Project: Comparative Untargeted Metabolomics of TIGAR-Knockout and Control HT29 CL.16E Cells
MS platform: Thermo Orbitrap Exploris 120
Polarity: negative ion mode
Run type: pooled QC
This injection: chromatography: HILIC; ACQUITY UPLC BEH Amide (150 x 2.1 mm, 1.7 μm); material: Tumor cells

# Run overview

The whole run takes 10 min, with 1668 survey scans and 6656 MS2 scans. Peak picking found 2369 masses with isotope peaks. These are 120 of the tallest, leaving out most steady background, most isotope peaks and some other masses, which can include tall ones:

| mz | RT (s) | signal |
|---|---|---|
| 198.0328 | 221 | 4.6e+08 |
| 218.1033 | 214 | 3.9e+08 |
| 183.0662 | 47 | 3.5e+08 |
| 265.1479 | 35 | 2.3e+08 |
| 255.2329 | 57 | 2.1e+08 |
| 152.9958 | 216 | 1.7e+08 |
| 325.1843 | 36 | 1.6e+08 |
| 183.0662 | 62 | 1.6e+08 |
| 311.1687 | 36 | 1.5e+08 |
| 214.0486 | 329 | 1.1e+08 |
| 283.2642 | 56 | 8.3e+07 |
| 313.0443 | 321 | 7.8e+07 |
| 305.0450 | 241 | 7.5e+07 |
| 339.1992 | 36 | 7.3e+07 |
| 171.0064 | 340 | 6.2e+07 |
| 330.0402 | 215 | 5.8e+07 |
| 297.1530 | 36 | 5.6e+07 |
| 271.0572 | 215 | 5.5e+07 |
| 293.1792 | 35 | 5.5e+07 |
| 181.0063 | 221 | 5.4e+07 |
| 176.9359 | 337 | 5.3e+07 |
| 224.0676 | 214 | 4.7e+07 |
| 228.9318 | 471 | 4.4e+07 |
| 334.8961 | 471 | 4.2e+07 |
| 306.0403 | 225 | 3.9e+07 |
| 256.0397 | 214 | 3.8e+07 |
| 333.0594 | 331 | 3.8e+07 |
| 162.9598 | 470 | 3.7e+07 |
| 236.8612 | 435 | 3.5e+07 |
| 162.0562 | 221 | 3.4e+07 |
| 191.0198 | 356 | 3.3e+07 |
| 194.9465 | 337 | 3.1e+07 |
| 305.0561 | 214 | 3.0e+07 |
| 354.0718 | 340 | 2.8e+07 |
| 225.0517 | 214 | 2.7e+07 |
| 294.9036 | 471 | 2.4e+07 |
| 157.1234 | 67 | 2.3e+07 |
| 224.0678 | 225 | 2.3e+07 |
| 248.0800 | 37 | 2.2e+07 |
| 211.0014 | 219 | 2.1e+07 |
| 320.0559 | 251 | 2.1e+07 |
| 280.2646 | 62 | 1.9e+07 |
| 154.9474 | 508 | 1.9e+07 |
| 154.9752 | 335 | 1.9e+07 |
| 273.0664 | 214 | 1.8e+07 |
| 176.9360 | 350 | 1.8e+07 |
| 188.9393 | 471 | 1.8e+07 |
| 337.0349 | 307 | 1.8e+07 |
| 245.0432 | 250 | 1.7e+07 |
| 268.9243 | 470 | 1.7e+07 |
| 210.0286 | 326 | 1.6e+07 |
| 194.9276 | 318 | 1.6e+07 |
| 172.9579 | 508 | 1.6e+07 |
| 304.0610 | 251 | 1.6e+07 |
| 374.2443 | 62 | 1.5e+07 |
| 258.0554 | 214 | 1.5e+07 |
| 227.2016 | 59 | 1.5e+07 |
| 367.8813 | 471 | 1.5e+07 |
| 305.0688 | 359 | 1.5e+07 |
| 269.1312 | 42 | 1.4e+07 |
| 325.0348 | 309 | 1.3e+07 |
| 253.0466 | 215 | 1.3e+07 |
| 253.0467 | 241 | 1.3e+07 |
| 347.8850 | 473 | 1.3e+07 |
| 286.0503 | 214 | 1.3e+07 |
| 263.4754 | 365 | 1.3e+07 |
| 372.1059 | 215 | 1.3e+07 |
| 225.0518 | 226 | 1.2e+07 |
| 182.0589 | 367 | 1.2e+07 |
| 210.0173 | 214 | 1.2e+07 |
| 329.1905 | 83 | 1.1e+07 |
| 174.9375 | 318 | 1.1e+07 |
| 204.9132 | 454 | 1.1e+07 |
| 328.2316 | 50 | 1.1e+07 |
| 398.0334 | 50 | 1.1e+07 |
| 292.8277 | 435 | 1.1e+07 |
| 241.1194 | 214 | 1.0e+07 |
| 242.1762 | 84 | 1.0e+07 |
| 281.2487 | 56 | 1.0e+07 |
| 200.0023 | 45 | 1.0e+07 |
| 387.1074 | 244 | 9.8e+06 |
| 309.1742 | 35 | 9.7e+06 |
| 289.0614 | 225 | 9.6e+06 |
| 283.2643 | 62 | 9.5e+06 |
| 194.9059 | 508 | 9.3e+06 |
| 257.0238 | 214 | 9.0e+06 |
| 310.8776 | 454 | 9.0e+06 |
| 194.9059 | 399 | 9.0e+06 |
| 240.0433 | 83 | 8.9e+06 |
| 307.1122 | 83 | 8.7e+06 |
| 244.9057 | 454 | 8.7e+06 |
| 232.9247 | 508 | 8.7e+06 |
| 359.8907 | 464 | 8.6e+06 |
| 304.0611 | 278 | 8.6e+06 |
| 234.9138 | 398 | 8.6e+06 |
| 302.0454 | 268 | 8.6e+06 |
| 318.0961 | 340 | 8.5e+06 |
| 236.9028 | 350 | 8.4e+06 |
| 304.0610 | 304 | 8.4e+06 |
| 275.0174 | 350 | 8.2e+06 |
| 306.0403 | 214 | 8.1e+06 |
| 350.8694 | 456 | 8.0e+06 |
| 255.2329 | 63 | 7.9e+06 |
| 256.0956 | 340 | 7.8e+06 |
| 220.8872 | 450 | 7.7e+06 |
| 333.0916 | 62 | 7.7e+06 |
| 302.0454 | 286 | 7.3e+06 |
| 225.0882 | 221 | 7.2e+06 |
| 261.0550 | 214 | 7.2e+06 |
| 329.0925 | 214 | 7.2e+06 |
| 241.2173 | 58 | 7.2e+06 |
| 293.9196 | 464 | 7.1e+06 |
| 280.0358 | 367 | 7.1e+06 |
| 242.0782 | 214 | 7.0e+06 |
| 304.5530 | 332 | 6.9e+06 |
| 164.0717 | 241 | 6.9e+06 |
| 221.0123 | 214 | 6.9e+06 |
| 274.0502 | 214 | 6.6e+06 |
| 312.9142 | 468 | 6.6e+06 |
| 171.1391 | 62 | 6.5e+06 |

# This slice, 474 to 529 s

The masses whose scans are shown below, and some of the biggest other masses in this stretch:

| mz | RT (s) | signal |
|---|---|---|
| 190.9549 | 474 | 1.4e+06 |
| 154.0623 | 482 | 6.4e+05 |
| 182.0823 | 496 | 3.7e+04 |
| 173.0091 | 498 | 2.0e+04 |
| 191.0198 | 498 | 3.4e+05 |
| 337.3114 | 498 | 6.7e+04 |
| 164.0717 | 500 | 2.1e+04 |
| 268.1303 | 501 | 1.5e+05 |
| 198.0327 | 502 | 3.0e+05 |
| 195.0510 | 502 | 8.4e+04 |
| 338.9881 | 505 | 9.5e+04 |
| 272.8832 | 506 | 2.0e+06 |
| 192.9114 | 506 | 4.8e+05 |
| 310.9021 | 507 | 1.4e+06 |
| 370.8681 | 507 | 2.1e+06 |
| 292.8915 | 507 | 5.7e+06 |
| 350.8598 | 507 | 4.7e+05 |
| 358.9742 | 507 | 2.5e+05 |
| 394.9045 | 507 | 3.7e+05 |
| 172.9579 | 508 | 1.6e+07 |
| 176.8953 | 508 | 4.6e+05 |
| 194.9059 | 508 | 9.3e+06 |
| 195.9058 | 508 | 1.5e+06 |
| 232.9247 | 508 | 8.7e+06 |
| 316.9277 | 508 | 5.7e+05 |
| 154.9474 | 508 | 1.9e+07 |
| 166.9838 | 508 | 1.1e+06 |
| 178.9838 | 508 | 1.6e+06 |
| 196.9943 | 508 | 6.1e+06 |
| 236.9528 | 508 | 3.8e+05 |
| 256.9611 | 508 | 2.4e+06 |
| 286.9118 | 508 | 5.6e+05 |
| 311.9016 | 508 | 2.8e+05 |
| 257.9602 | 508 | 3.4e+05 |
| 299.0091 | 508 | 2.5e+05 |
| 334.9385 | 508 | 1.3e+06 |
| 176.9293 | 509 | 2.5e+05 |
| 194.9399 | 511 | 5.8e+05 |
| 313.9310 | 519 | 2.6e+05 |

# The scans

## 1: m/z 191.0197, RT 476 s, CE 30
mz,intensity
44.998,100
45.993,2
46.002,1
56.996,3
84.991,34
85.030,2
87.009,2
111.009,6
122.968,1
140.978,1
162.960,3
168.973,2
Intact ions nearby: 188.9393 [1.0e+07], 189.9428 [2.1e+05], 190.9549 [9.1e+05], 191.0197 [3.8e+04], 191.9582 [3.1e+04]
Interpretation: Tentatively Citric acid, O=C(O)CC(O)(CC(=O)O)C(=O)O (C6H8O7, [M-H]-). Confidence 0.70. Class: Carboxylic acids and derivatives. The spectrum may be mixed.
Annotated peaks:
  111.009 C5H3O3-
  44.998 CHO2-
Ranked candidates for C6H8O7 [M-H]-:
  Citric acid, O=C(O)CC(O)(CC(=O)O)C(=O)O 0.70
  2-(formyloxymethyl)-2-hydroxybutanedioic acid, O=COCC(O)(CC(=O)O)C(=O)O 0.08
  2-(dioxiran-3-ylmethyl)-2-hydroxybutanedioic acid, O=C(O)CC(O)(CC1OO1)C(=O)O 0.04
  other 0.18

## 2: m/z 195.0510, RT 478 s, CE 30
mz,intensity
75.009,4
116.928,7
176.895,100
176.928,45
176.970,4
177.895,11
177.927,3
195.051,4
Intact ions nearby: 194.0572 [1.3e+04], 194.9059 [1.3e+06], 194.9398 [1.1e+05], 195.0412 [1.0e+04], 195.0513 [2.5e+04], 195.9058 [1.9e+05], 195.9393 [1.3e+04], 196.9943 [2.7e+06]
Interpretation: Best ion formula, uncertain: C6H11O7-. The spectrum may be mixed.

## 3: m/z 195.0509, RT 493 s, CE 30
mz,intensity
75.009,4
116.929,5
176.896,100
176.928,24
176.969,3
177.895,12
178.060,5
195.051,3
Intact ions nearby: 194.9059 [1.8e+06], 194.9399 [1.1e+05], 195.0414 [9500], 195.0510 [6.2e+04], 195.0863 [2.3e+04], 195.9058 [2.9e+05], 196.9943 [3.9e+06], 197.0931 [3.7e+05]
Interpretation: Best ion formula, uncertain: C6H11O7-. The spectrum may be mixed.

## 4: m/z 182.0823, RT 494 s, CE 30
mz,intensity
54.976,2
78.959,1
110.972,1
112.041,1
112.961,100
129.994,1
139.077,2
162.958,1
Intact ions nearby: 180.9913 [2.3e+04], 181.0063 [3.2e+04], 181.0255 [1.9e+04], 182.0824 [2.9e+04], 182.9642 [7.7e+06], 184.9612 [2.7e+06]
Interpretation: Best ion formula, uncertain: C9H12NO3-. Another ion of the same compound would help confirm this. Some main peaks are unassigned, so the spectrum may be mixed.

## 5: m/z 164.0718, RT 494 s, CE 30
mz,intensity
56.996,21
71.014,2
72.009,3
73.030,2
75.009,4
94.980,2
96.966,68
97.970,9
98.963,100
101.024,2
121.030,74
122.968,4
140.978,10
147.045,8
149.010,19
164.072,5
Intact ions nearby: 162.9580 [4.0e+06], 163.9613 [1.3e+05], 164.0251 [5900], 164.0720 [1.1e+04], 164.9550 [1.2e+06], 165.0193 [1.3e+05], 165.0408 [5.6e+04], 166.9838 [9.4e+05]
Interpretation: Best ion formula, uncertain: C9H10NO2-. The spectrum may be mixed.

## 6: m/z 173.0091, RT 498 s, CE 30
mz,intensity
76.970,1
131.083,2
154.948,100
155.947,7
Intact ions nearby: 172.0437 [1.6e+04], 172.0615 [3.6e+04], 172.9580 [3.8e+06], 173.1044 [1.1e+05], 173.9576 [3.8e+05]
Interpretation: Ion formula C6H5O6-; adduct and structure open. Another ion of the same compound would help confirm this. Some main peaks are unassigned, so the spectrum may be mixed. The spectrum may be mixed.

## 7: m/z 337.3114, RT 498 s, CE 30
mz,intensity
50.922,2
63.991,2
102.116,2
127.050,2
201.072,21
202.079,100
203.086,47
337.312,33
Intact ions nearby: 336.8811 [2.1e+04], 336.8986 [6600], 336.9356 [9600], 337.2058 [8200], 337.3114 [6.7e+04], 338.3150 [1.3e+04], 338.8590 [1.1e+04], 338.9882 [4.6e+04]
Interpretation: Ion formula C22H41O2-; adduct and structure open. Some main peaks are unassigned, so the spectrum may be mixed.

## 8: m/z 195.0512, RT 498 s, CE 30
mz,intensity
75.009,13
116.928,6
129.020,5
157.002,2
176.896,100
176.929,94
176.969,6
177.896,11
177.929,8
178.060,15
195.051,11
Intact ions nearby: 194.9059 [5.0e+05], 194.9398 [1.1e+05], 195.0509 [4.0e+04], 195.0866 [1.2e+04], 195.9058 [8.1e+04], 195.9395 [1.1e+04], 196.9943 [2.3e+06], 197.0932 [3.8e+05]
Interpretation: Best ion formula, uncertain: C6H11O7-. The spectrum may be mixed.

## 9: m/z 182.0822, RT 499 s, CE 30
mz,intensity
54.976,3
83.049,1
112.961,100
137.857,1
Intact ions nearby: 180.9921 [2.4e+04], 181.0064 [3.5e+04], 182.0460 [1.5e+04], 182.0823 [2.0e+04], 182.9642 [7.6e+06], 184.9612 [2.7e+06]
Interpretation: Ion formula C9H12NO3-; adduct and structure open. Another ion of the same compound would help confirm this. Some main peaks are unassigned, so the spectrum may be mixed. The spectrum may be mixed.

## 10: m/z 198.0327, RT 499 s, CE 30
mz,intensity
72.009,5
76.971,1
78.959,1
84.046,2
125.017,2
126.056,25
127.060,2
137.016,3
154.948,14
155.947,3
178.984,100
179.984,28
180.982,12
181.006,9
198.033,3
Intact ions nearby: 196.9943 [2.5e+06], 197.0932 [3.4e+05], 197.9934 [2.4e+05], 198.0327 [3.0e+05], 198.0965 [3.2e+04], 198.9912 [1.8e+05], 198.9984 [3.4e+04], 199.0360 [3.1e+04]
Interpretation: Reads as inorganic or metal-containing ion. Confidence 0.80. The spectrum may be mixed.

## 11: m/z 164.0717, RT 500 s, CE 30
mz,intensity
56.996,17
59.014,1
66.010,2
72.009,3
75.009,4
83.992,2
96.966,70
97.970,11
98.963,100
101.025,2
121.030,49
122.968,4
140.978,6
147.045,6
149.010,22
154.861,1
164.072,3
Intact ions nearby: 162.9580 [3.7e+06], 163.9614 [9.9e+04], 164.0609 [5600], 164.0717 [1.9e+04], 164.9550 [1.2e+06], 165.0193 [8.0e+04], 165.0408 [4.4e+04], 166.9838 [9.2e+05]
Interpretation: Ion formula C9H10NO2-; adduct and structure open. The spectrum may be mixed.

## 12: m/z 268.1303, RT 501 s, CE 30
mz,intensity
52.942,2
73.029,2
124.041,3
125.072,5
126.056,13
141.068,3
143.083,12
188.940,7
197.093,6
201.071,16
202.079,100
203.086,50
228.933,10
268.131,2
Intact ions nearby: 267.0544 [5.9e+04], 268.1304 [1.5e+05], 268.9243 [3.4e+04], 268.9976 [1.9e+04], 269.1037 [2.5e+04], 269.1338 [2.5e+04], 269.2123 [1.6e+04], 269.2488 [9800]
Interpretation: Small ions: 126.056 C6H8NO2-, 125.072 C6H9N2O-. No formula scored well. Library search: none.

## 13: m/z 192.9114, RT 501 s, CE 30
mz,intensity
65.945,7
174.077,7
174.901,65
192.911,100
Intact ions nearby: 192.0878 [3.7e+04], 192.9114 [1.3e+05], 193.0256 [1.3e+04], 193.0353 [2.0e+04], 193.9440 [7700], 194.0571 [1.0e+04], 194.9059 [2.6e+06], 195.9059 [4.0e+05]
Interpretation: Reads as inorganic or metal-containing ion. This scan alone may not settle the call. Confidence 0.78.

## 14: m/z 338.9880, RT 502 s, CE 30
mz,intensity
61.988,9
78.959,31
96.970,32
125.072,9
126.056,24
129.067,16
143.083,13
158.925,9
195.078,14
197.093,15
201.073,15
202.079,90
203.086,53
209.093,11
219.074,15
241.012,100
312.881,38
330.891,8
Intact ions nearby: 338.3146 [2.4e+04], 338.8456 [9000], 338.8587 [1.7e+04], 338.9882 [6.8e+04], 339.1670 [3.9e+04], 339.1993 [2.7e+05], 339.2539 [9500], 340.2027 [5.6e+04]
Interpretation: Mass differences fit H3PO4 to 241.012. Small ions: 129.067 C5H9N2O2-, 126.056 C6H8NO2-, 125.072 C6H9N2O-. No formula scored well. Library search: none. The spectrum may be mixed.

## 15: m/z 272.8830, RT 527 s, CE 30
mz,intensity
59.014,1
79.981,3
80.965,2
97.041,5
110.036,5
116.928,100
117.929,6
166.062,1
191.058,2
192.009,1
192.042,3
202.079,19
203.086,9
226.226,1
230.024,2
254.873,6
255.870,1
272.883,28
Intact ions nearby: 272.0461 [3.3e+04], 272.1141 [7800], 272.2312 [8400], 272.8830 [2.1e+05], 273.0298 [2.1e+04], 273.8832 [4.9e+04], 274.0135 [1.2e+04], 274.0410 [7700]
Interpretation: No formula scored well. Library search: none.

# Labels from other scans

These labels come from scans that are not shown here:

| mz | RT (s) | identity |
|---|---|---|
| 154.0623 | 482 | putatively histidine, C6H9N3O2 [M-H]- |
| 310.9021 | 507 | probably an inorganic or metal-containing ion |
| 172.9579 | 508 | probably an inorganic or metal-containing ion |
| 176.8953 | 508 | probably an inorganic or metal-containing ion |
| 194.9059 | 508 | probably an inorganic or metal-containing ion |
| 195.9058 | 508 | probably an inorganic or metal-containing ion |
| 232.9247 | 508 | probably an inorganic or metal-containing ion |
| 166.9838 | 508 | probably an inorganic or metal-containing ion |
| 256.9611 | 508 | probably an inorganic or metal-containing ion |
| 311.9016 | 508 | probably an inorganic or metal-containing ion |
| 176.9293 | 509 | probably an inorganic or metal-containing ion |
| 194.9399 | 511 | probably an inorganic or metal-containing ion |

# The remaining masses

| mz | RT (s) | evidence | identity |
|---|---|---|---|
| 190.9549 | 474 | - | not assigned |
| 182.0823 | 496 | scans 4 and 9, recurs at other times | tentatively C9H12NO3- (the spectrum may be mixed) (perhaps background, or a peak's tail) |
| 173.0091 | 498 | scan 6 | probably C6H5O6- (the spectrum may be mixed) |
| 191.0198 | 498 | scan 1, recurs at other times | tentatively Citric acid, C6H8O7 [M-H]- (the spectrum may be mixed) (perhaps background, or a peak's tail) |
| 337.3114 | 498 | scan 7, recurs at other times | probably C22H41O2- (the spectrum may be mixed) (perhaps background, or a peak's tail) |
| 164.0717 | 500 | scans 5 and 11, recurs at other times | tentatively C9H10NO2- (the spectrum may be mixed) (perhaps background, or a peak's tail) |
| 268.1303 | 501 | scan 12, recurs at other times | not assigned (perhaps background, or a peak's tail) |
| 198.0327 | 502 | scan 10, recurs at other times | probably an inorganic or metal-containing ion (perhaps background, or a peak's tail) |
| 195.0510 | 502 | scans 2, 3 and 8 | tentatively C6H11O7- (the spectrum may be mixed) |
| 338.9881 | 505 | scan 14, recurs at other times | not assigned (perhaps background, or a peak's tail) |
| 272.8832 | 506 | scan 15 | not assigned |
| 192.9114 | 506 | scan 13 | probably an inorganic or metal-containing ion |
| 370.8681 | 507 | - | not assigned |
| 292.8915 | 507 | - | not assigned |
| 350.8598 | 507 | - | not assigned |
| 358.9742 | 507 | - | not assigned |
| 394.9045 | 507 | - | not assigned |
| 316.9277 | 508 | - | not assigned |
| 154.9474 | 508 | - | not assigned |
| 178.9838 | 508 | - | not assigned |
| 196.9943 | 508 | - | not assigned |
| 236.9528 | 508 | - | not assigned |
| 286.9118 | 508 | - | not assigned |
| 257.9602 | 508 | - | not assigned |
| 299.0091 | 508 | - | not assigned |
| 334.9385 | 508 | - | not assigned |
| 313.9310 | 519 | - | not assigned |